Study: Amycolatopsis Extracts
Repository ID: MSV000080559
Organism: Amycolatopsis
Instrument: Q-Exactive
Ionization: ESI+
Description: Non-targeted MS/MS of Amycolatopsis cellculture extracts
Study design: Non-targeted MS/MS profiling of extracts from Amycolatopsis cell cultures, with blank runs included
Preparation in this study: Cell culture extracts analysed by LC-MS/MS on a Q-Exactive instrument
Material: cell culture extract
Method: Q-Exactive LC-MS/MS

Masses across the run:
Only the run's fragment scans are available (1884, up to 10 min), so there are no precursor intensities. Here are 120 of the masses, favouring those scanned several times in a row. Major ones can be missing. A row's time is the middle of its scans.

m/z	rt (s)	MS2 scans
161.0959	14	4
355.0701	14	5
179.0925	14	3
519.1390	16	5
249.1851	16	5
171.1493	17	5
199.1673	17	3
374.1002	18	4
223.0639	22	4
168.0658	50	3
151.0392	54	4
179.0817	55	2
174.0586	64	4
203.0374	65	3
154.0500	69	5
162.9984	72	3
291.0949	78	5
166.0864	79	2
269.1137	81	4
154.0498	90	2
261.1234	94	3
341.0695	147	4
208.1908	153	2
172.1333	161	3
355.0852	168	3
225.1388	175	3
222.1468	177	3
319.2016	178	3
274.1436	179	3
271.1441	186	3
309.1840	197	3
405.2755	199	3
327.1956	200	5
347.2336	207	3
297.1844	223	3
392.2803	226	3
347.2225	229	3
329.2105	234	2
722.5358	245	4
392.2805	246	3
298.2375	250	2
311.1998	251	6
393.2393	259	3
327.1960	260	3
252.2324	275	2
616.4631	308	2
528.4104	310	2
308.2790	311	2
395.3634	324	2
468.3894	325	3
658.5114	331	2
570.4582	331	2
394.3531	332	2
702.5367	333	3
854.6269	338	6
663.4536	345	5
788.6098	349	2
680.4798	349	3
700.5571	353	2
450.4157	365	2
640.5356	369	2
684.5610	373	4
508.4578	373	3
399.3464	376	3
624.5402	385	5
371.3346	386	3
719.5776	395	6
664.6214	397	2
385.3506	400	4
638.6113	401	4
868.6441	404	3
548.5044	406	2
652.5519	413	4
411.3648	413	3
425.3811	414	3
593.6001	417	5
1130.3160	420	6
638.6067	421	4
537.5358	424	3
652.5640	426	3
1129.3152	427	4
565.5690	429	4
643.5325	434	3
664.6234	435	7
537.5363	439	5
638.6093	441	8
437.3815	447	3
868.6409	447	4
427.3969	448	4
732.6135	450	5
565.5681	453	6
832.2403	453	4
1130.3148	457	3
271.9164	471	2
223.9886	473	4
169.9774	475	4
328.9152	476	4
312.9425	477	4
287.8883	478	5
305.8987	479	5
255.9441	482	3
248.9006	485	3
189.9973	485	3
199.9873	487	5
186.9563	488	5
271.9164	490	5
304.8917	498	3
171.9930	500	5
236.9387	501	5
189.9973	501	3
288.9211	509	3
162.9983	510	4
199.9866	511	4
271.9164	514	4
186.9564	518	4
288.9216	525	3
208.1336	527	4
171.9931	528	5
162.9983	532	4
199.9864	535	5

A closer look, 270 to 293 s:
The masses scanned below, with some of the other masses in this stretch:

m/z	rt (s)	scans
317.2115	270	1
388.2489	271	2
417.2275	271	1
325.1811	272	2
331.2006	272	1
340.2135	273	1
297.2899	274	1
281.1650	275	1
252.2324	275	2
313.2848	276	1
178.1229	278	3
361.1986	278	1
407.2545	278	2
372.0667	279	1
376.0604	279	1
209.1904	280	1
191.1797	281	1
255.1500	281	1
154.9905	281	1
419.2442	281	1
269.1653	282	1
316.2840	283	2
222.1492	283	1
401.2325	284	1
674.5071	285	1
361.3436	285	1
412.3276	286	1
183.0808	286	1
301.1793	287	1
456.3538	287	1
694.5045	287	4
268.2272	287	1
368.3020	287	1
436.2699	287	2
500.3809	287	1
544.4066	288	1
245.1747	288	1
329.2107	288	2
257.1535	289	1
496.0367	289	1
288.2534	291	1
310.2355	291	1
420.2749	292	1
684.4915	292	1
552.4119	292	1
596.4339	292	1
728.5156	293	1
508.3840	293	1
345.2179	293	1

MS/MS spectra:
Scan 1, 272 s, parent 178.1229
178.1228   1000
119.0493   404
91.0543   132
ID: Ion formula C11H16NO+; adduct and structure open. Confidence 1.00.
Structure candidates for C11H16NO [M]+, most likely first:
  trimethyl(phenacyl)azanium, C[N+](C)(C)CC(=O)c1ccccc1 (0.28)
  (2-formylphenyl)methyl-trimethylazanium, C[N+](C)(C)Cc1ccccc1C=O (0.18)
  [(E)-2-(4-hydroxyphenyl)ethenyl]-trimethylazanium, C[N+](C)(C)C=Cc1ccc(O)cc1 (0.13)
  trimethyl-(4-methylbenzoyl)azanium, Cc1ccc(C(=O)[N+](C)(C)C)cc1 (0.05)
  other (0.36)
Fragment ions:
  178.1228 C11H16NO+ (precursor)
  119.0493 C8H7O+ loss of C3H9N
  91.0543 C7H7+ loss of C4H9NO

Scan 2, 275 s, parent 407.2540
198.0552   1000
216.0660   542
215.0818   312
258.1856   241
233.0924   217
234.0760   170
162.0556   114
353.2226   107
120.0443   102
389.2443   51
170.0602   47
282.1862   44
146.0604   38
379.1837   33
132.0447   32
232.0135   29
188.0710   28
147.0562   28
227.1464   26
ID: C22H35N2O5+; most likely C22H34N2O5 as [M+H]+. No structure assigned. Confidence 0.88.
Fragment ions:
  389.2443 C22H33N2O4+ loss of H2O
  353.2226 C22H29N2O2+ loss of 3 H2O
  282.1862 C19H24NO+
  258.1856 C17H24NO+
  234.0760 C12H12NO4+
  233.0924 C12H13N2O3+
  216.0660 C12H10NO3+
  215.0818 C12H11N2O2+
  198.0552 C12H8NO2+
  170.0602 C11H8NO+
  162.0556 C9H8NO2+
  120.0443 C7H6NO+

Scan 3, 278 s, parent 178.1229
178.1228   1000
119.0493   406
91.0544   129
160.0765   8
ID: Ion formula C11H16NO+; adduct and structure open. Confidence 0.99.
Structure candidates for C11H16NO [M]+, most likely first:
  trimethyl(phenacyl)azanium, C[N+](C)(C)CC(=O)c1ccccc1 (0.19)
  [(E)-2-(4-hydroxyphenyl)ethenyl]-trimethylazanium, C[N+](C)(C)C=Cc1ccc(O)cc1 (0.06)
  trimethyl-(4-methylbenzoyl)azanium, Cc1ccc(C(=O)[N+](C)(C)C)cc1 (0.06)
  (2-formylphenyl)methyl-trimethylazanium, C[N+](C)(C)Cc1ccccc1C=O (0.04)
  other (0.65)
Fragment ions:
  178.1228 C11H16NO+ (precursor)
  119.0493 C8H7O+ loss of C3H9N
  91.0544 C7H7+ loss of C4H9NO

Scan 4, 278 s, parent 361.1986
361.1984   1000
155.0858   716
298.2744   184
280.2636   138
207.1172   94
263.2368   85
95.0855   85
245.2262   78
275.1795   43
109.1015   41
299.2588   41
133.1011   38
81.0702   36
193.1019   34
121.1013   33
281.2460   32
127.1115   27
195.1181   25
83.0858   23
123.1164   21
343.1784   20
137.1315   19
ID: By mass alone: 155.0858 C12H11+, 133.1011 C10H13+, 109.1015 C8H13+, 95.0855 C7H11+, 81.0702 C6H9+.

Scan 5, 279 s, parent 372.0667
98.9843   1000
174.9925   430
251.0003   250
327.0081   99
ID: Tentative formulas, best first: C15H19NO6PS+ 0.35.

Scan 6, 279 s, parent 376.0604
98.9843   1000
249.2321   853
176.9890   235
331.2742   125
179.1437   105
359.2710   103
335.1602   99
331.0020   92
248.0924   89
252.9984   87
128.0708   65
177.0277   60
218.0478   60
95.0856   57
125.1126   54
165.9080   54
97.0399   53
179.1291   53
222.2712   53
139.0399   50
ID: By mass alone: 139.0399 C7H7O3+, 97.0399 C4H5N2O+, 95.0856 C7H11+.

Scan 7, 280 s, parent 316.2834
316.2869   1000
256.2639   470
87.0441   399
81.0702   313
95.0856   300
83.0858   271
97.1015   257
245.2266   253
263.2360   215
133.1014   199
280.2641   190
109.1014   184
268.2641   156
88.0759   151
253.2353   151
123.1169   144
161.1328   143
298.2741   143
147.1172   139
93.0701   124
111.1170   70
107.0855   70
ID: Tentative composition C18H38NO3+. Confidence 0.87.
Fragment ions:
  316.2869 C18H38NO3+ (precursor)
  298.2741 C18H36NO2+ loss of H2O
  280.2641 C18H34NO+ loss of 2 H2O
  268.2641 C17H34NO+ loss of CH4O2
  263.2360 C18H31O+ loss of 2 H2O + NH3
  256.2639 C16H34NO+ loss of C2H4O2
  245.2266 C18H29+
  161.1328 C12H17+
  147.1172 C11H15+
  133.1014 C10H13+
  123.1169 C9H15+
  111.1170 C8H15+
  109.1014 C8H13+
  107.0855 C8H11+
  97.1015 C7H13+
  95.0856 C7H11+
  93.0701 C7H9+
  88.0759 C4H10NO+
  87.0441 C4H7O2+
  83.0858 C6H11+
  81.0702 C6H9+

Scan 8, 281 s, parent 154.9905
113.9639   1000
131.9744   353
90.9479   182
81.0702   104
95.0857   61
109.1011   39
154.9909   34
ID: Reads as iron adduct ion (FeC4H7N2O+). Confidence 0.92.

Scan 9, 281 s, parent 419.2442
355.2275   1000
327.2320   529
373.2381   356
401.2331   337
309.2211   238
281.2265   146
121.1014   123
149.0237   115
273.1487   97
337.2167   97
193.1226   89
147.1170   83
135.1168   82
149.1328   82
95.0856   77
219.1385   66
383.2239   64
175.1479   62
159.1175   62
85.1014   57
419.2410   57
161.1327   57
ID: Tentatively CC(C)C1=CC23CCC4C(C)(C(=O)O)CCCC4(C)C2CC1C(C(=O)O)C3C(=O)O or a related isomer (C24H34O6, [M+H]+). Confidence 0.52.
Structure candidates for C24H34O6 [M+H]+, most likely first:
  CC(C)C1=CC23CCC4C(C)(C(=O)O)CCCC4(C)C2CC1C(C(=O)O)C3C(=O)O (0.37)
  CC(C)C1=CC23CCC4C(C)(C(=O)O)CCCC4(C)C2CC1C(OC=O)C3C(=O)O (0.08)
  CC(C)C12C=C3C(CC4C(C)(C(=O)O)CCCC4(C)C3CC1)C(C(=O)O)C2C(=O)O (0.05)
  other (0.50)
Fragment ions:
  419.2410 C24H35O6+ (precursor)
  401.2331 C24H33O5+ loss of H2O
  383.2239 C24H31O4+ loss of 2 H2O
  373.2381 C23H33O4+ loss of CH2O2
  355.2275 C23H31O3+ loss of CH2O2 + H2O
  337.2167 C23H29O2+
  327.2320 C22H31O2+ loss of C2H4O4
  309.2211 C22H29O+
  281.2265 C21H29+
  273.1487 C17H21O3+
  219.1385 C14H19O2+
  193.1226 C12H17O2+
  175.1479 C13H19+
  161.1327 C12H17+
  159.1175 C12H15+
  149.1328 C11H17+
  149.0237 C8H5O3+
  147.1170 C11H15+
  135.1168 C10H15+
  121.1014 C9H13+
  95.0856 C7H11+
  85.1014 C6H13+

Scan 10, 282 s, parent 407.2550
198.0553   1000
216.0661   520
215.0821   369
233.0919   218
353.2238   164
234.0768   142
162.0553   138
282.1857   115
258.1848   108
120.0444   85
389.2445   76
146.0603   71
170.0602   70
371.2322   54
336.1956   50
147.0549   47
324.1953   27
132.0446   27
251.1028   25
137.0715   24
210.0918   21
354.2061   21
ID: C22H35N2O5+; most likely C22H34N2O5 as [M+H]+. No structure assigned. Confidence 0.88.
Fragment ions:
  389.2445 C22H33N2O4+ loss of H2O
  371.2322 C22H31N2O3+ loss of 2 H2O
  353.2238 C22H29N2O2+ loss of 3 H2O
  336.1956 C22H26NO2+
  282.1857 C19H24NO+
  258.1848 C17H24NO+
  234.0768 C12H12NO4+
  233.0919 C12H13N2O3+
  216.0661 C12H10NO3+
  215.0821 C12H11N2O2+
  198.0553 C12H8NO2+
  170.0602 C11H8NO+
  162.0553 C9H8NO2+
  147.0549 C8H7N2O+
  146.0603 C9H8NO+
  120.0444 C7H6NO+

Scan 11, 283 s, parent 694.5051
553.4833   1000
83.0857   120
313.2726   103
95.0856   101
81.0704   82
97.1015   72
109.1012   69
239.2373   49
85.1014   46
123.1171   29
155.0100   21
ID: Ion formula C36H73NO9P+; adduct and structure open. Confidence 0.99.
Fragment ions:
  553.4833 C34H65O5+
  313.2726 C19H37O3+
  239.2373 C16H31O+
  109.1012 C8H13+
  97.1015 C7H13+
  95.0856 C7H11+
  85.1014 C6H13+
  83.0857 C6H11+
  81.0704 C6H9+

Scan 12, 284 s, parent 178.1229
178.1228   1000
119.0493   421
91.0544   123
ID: Ion formula C11H16NO+; adduct and structure open. Confidence 1.00.
Fragment ions:
  178.1228 C11H16NO+ (precursor)
  119.0493 C8H7O+ loss of C3H9N
  91.0544 C7H7+ loss of C4H9NO

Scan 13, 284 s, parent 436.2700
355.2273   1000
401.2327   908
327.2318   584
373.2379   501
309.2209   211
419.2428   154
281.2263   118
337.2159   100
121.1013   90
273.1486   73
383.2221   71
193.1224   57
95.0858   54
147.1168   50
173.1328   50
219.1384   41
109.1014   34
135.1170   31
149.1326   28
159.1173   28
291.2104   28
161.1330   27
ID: Tentatively CC(C)C1=CC23CCC4C(C)(C(=O)O)CCCC4(C)C2CC1C(C(=O)O)C3C(=O)O or a related isomer (C24H34O6, [M+NH4]+). Confidence 0.51.
Structure candidates for C24H34O6 [M+NH4]+, most likely first:
  CC(C)C1=CC23CCC4C(C)(C(=O)O)CCCC4(C)C2CC1C(C(=O)O)C3C(=O)O (0.36)
  CC(C)C1=CC23CCC4C(C)(C(=O)O)CCCC4(C)C2CC1C(OC=O)C3C(=O)O (0.06)
  CC(C)C12C=C3C(CC4C(C)(C(=O)O)CCCC4(C)C3CC1)C(C(=O)O)C2C(=O)O (0.04)
  other (0.54)
Fragment ions:
  419.2428 C24H35O6+ loss of NH3
  401.2327 C24H33O5+ loss of H2O + NH3
  383.2221 C24H31O4+ loss of 2 H2O + NH3
  373.2379 C23H33O4+ loss of CH5NO2
  355.2273 C23H31O3+
  337.2159 C23H29O2+
  327.2318 C22H31O2+
  309.2209 C22H29O+
  281.2263 C21H29+
  273.1486 C17H21O3+
  219.1384 C14H19O2+
  193.1224 C12H17O2+
  173.1328 C13H17+
  147.1168 C11H15+
  121.1013 C9H13+
  95.0858 C7H11+

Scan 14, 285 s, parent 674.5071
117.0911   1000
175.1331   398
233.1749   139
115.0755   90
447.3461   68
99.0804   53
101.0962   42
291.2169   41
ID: [M+NH4]+ of C33H68O12, probably PPG (11), CC(O)COC(C)COC(C)COC(C)COC(C)COC(C)COC(C)COC(C)COC(C)COC(C)COC(C)CO. Confidence 0.71.
Structure candidates for C33H68O12 [M+NH4]+, most likely first:
  PPG (11), CC(O)COC(C)COC(C)COC(C)COC(C)COC(C)COC(C)COC(C)COC(C)COC(C)COC(C)CO (0.71)
  other (0.29)
Fragment ions:
  291.2169 C15H31O5+
  233.1749 C12H25O4+
  175.1331 C9H19O3+
  117.0911 C6H13O2+
  115.0755 C6H11O2+
  101.0962 C6H13O+
  99.0804 C6H11O+

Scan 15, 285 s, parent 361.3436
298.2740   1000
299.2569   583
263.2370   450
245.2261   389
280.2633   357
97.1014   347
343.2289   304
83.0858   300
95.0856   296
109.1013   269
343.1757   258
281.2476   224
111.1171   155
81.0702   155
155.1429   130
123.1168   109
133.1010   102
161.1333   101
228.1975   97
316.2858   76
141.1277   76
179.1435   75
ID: By mass alone: 161.1333 C12H17+, 133.1010 C10H13+, 123.1168 C9H15+, 111.1171 C8H15+, 109.1013 C8H13+, 97.1014 C7H13+, 95.0856 C7H11+, 83.0858 C6H11+, 81.0702 C6H9+.

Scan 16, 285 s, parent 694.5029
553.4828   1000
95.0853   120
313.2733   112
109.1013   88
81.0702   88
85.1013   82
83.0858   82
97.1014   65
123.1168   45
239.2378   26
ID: Ion formula C36H73NO9P+; adduct and structure open. Confidence 0.99.
Fragment ions:
  553.4828 C34H65O5+
  313.2733 C19H37O3+
  123.1168 C9H15+
  109.1013 C8H13+
  97.1014 C7H13+
  95.0853 C7H11+
  85.1013 C6H13+
  83.0858 C6H11+
  81.0702 C6H9+

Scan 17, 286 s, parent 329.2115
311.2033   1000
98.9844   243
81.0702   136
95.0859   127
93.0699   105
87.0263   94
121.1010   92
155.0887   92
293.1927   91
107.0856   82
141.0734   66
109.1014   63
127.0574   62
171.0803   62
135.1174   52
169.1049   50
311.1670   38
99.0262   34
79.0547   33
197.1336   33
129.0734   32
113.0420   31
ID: Tentative composition C21H29O3+.

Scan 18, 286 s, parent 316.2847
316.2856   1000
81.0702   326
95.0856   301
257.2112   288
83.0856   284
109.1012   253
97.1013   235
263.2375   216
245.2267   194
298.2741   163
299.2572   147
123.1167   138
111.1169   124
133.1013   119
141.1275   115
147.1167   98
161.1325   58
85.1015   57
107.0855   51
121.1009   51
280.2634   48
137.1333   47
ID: Ion formula C18H38NO3+; adduct and structure open. Confidence 1.00.
Fragment ions:
  316.2856 C18H38NO3+ (precursor)
  299.2572 C18H35O3+ loss of NH3
  298.2741 C18H36NO2+ loss of H2O
  280.2634 C18H34NO+ loss of 2 H2O
  263.2375 C18H31O+ loss of 2 H2O + NH3
  257.2112 C15H29O3+ loss of C3H9N
  245.2267 C18H29+
  161.1325 C12H17+
  147.1167 C11H15+
  141.1275 C9H17O+
  137.1333 C10H17+
  133.1013 C10H13+
  123.1167 C9H15+
  121.1009 C9H13+
  111.1169 C8H15+
  109.1012 C8H13+
  107.0855 C8H11+
  97.1013 C7H13+
  95.0856 C7H11+
  85.1015 C6H13+
  83.0856 C6H11+
  81.0702 C6H9+

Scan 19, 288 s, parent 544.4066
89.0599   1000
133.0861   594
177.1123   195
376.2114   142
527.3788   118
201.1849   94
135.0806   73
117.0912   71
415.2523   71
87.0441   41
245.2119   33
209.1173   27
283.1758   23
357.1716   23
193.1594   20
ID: Tentatively CCCCCCCCOCCOCCOCCOCCOCCOCCOCCOCCOCCO (C26H54O10, [M+NH4]+). Confidence 0.64.
Structure candidates for C26H54O10 [M+NH4]+, most likely first:
  CCCCCCCCOCCOCCOCCOCCOCCOCCOCCOCCOCCO (0.64)
  CCCCC(CC)COCCOCCOCCOCCOCCOCCOCCOCCOCCO (0.04)
  other (0.32)
Fragment ions:
  527.3788 C26H55O10+ loss of NH3
  415.2523 C18H39O10+
  201.1849 C12H25O2+
  177.1123 C8H17O4+
  135.0806 C9H11O+
  133.0861 C6H13O3+
  117.0912 C6H13O2+
  89.0599 C4H9O2+
  87.0441 C4H7O2+

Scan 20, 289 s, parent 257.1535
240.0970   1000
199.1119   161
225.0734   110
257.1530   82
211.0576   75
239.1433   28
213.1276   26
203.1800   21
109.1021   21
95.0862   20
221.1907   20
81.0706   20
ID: Ion formula C17H21O2+; adduct and structure open. Much of the strong signal is not assigned to this ion.

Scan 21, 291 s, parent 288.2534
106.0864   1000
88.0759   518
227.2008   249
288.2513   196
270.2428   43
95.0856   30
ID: [M+H]+ of C16H33NO3: Lauryl diethanolamide, CCCCCCCCCCCC(=O)N(CCO)CCO, or an isomer much like it. Confidence 0.99.
Structure candidates for C16H33NO3 [M+H]+, most likely first:
  Lauryl diethanolamide, CCCCCCCCCCCC(=O)N(CCO)CCO (0.16)
  other (0.84)
Fragment ions:
  288.2513 C16H34NO3+ (precursor)
  270.2428 C16H32NO2+ loss of H2O
  227.2008 C14H27O2+ loss of C2H7NO
  106.0864 C4H12NO2+
  88.0759 C4H10NO+

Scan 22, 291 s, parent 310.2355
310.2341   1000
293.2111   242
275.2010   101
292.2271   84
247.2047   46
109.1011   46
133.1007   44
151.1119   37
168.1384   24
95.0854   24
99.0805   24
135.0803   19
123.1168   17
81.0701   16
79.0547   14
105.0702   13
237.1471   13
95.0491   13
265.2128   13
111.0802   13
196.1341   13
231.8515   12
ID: Comes out with scan 21, and together they fit one molecule, C16H33NO3, as [M+H]+ there and [M+Na]+ here. Without that clue: By mass alone: 133.1007 C10H13+, 123.1168 C9H15+, 109.1011 C8H13+, 105.0702 C8H9+, 95.0854 C7H11+, 81.0701 C6H9+, 79.0547 C6H7+.

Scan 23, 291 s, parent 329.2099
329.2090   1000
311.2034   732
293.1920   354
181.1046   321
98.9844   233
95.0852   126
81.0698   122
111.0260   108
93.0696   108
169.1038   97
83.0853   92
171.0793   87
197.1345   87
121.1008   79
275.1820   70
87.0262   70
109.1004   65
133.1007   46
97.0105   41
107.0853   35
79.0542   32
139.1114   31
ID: Tentative composition C21H29O3+. A better scan would help confirm this.

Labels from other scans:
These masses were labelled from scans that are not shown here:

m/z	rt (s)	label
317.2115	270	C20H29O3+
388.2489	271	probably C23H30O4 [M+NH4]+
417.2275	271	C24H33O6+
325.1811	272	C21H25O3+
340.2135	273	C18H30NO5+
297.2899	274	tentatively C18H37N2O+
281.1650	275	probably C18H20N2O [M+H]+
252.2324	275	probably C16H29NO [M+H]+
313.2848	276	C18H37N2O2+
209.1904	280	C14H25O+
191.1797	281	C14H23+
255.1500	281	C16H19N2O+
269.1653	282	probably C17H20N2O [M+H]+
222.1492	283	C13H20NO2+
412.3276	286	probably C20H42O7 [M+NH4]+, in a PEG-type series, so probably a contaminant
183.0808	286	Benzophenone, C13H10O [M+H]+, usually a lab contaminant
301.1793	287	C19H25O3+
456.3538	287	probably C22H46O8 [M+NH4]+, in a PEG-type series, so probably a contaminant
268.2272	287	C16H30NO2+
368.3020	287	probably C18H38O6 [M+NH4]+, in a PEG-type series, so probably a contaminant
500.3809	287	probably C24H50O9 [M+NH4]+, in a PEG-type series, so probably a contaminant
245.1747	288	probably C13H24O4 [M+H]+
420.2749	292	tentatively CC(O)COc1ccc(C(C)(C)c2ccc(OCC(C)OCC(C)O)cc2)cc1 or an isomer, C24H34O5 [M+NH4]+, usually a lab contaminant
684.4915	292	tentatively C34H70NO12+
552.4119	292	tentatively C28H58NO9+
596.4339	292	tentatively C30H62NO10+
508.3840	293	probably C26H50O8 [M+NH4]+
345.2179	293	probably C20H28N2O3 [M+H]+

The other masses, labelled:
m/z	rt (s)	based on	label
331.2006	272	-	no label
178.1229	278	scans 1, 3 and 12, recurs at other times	C11H16NO+ (perhaps background, or a peak's tail)
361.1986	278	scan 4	no label
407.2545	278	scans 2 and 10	probably C22H34N2O5 [M+H]+
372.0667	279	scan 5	no label
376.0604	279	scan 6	no label
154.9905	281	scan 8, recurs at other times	probably an iron adduct ion (perhaps background, or a peak's tail)
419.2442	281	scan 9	tentatively CC(C)C1=CC23CCC4C(C)(C(=O)O)CCCC4(C)C2CC1C(C(=O)O)C3C(=O)O or an isomer, C24H34O6 [M+H]+
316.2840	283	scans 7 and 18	tentatively C18H38NO3+
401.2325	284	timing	probably [M+H-H2O]+ of the molecule that gives 419.2442 (C24H34O6)
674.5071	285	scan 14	likely PPG (11), C33H68O12 [M+NH4]+, usually a lab contaminant
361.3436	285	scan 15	no label
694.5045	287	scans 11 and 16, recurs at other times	C36H73NO9P+ (perhaps background, or a peak's tail)
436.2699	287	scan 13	tentatively CC(C)C1=CC23CCC4C(C)(C(=O)O)CCCC4(C)C2CC1C(C(=O)O)C3C(=O)O or an isomer, C24H34O6 [M+NH4]+
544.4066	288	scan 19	tentatively CCCCCCCCOCCOCCOCCOCCOCCOCCOCCOCCOCCO, C26H54O10 [M+NH4]+, usually a lab contaminant
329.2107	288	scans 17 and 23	tentatively C21H29O3+
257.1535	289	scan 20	probably C17H21O2+ (the spectrum may be mixed)
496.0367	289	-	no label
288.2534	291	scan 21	Lauryl diethanolamide or an isomer, C16H33NO3 [M+H]+, usually a lab contaminant
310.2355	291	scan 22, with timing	probably [M+Na]+ of the molecule that gives 288.2534 (Lauryl diethanolamide or an isomer), usually a lab contaminant
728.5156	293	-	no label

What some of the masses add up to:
- At 281 s, 2 masses probably come from one molecule, tentatively CC(C)C1=CC23CCC4C(C)(C(=O)O)CCCC4(C)C2CC1C(C(=O)O)C3C(=O)O or an isomer (C24H34O6): 419.2442 [M+H]+ and 401.2325 [M+H-H2O]+.
- At 291 s, 2 masses probably come from one molecule, Lauryl diethanolamide or an isomer (C16H33NO3), usually a lab contaminant: 288.2534 [M+H]+ and 310.2355 [M+Na]+.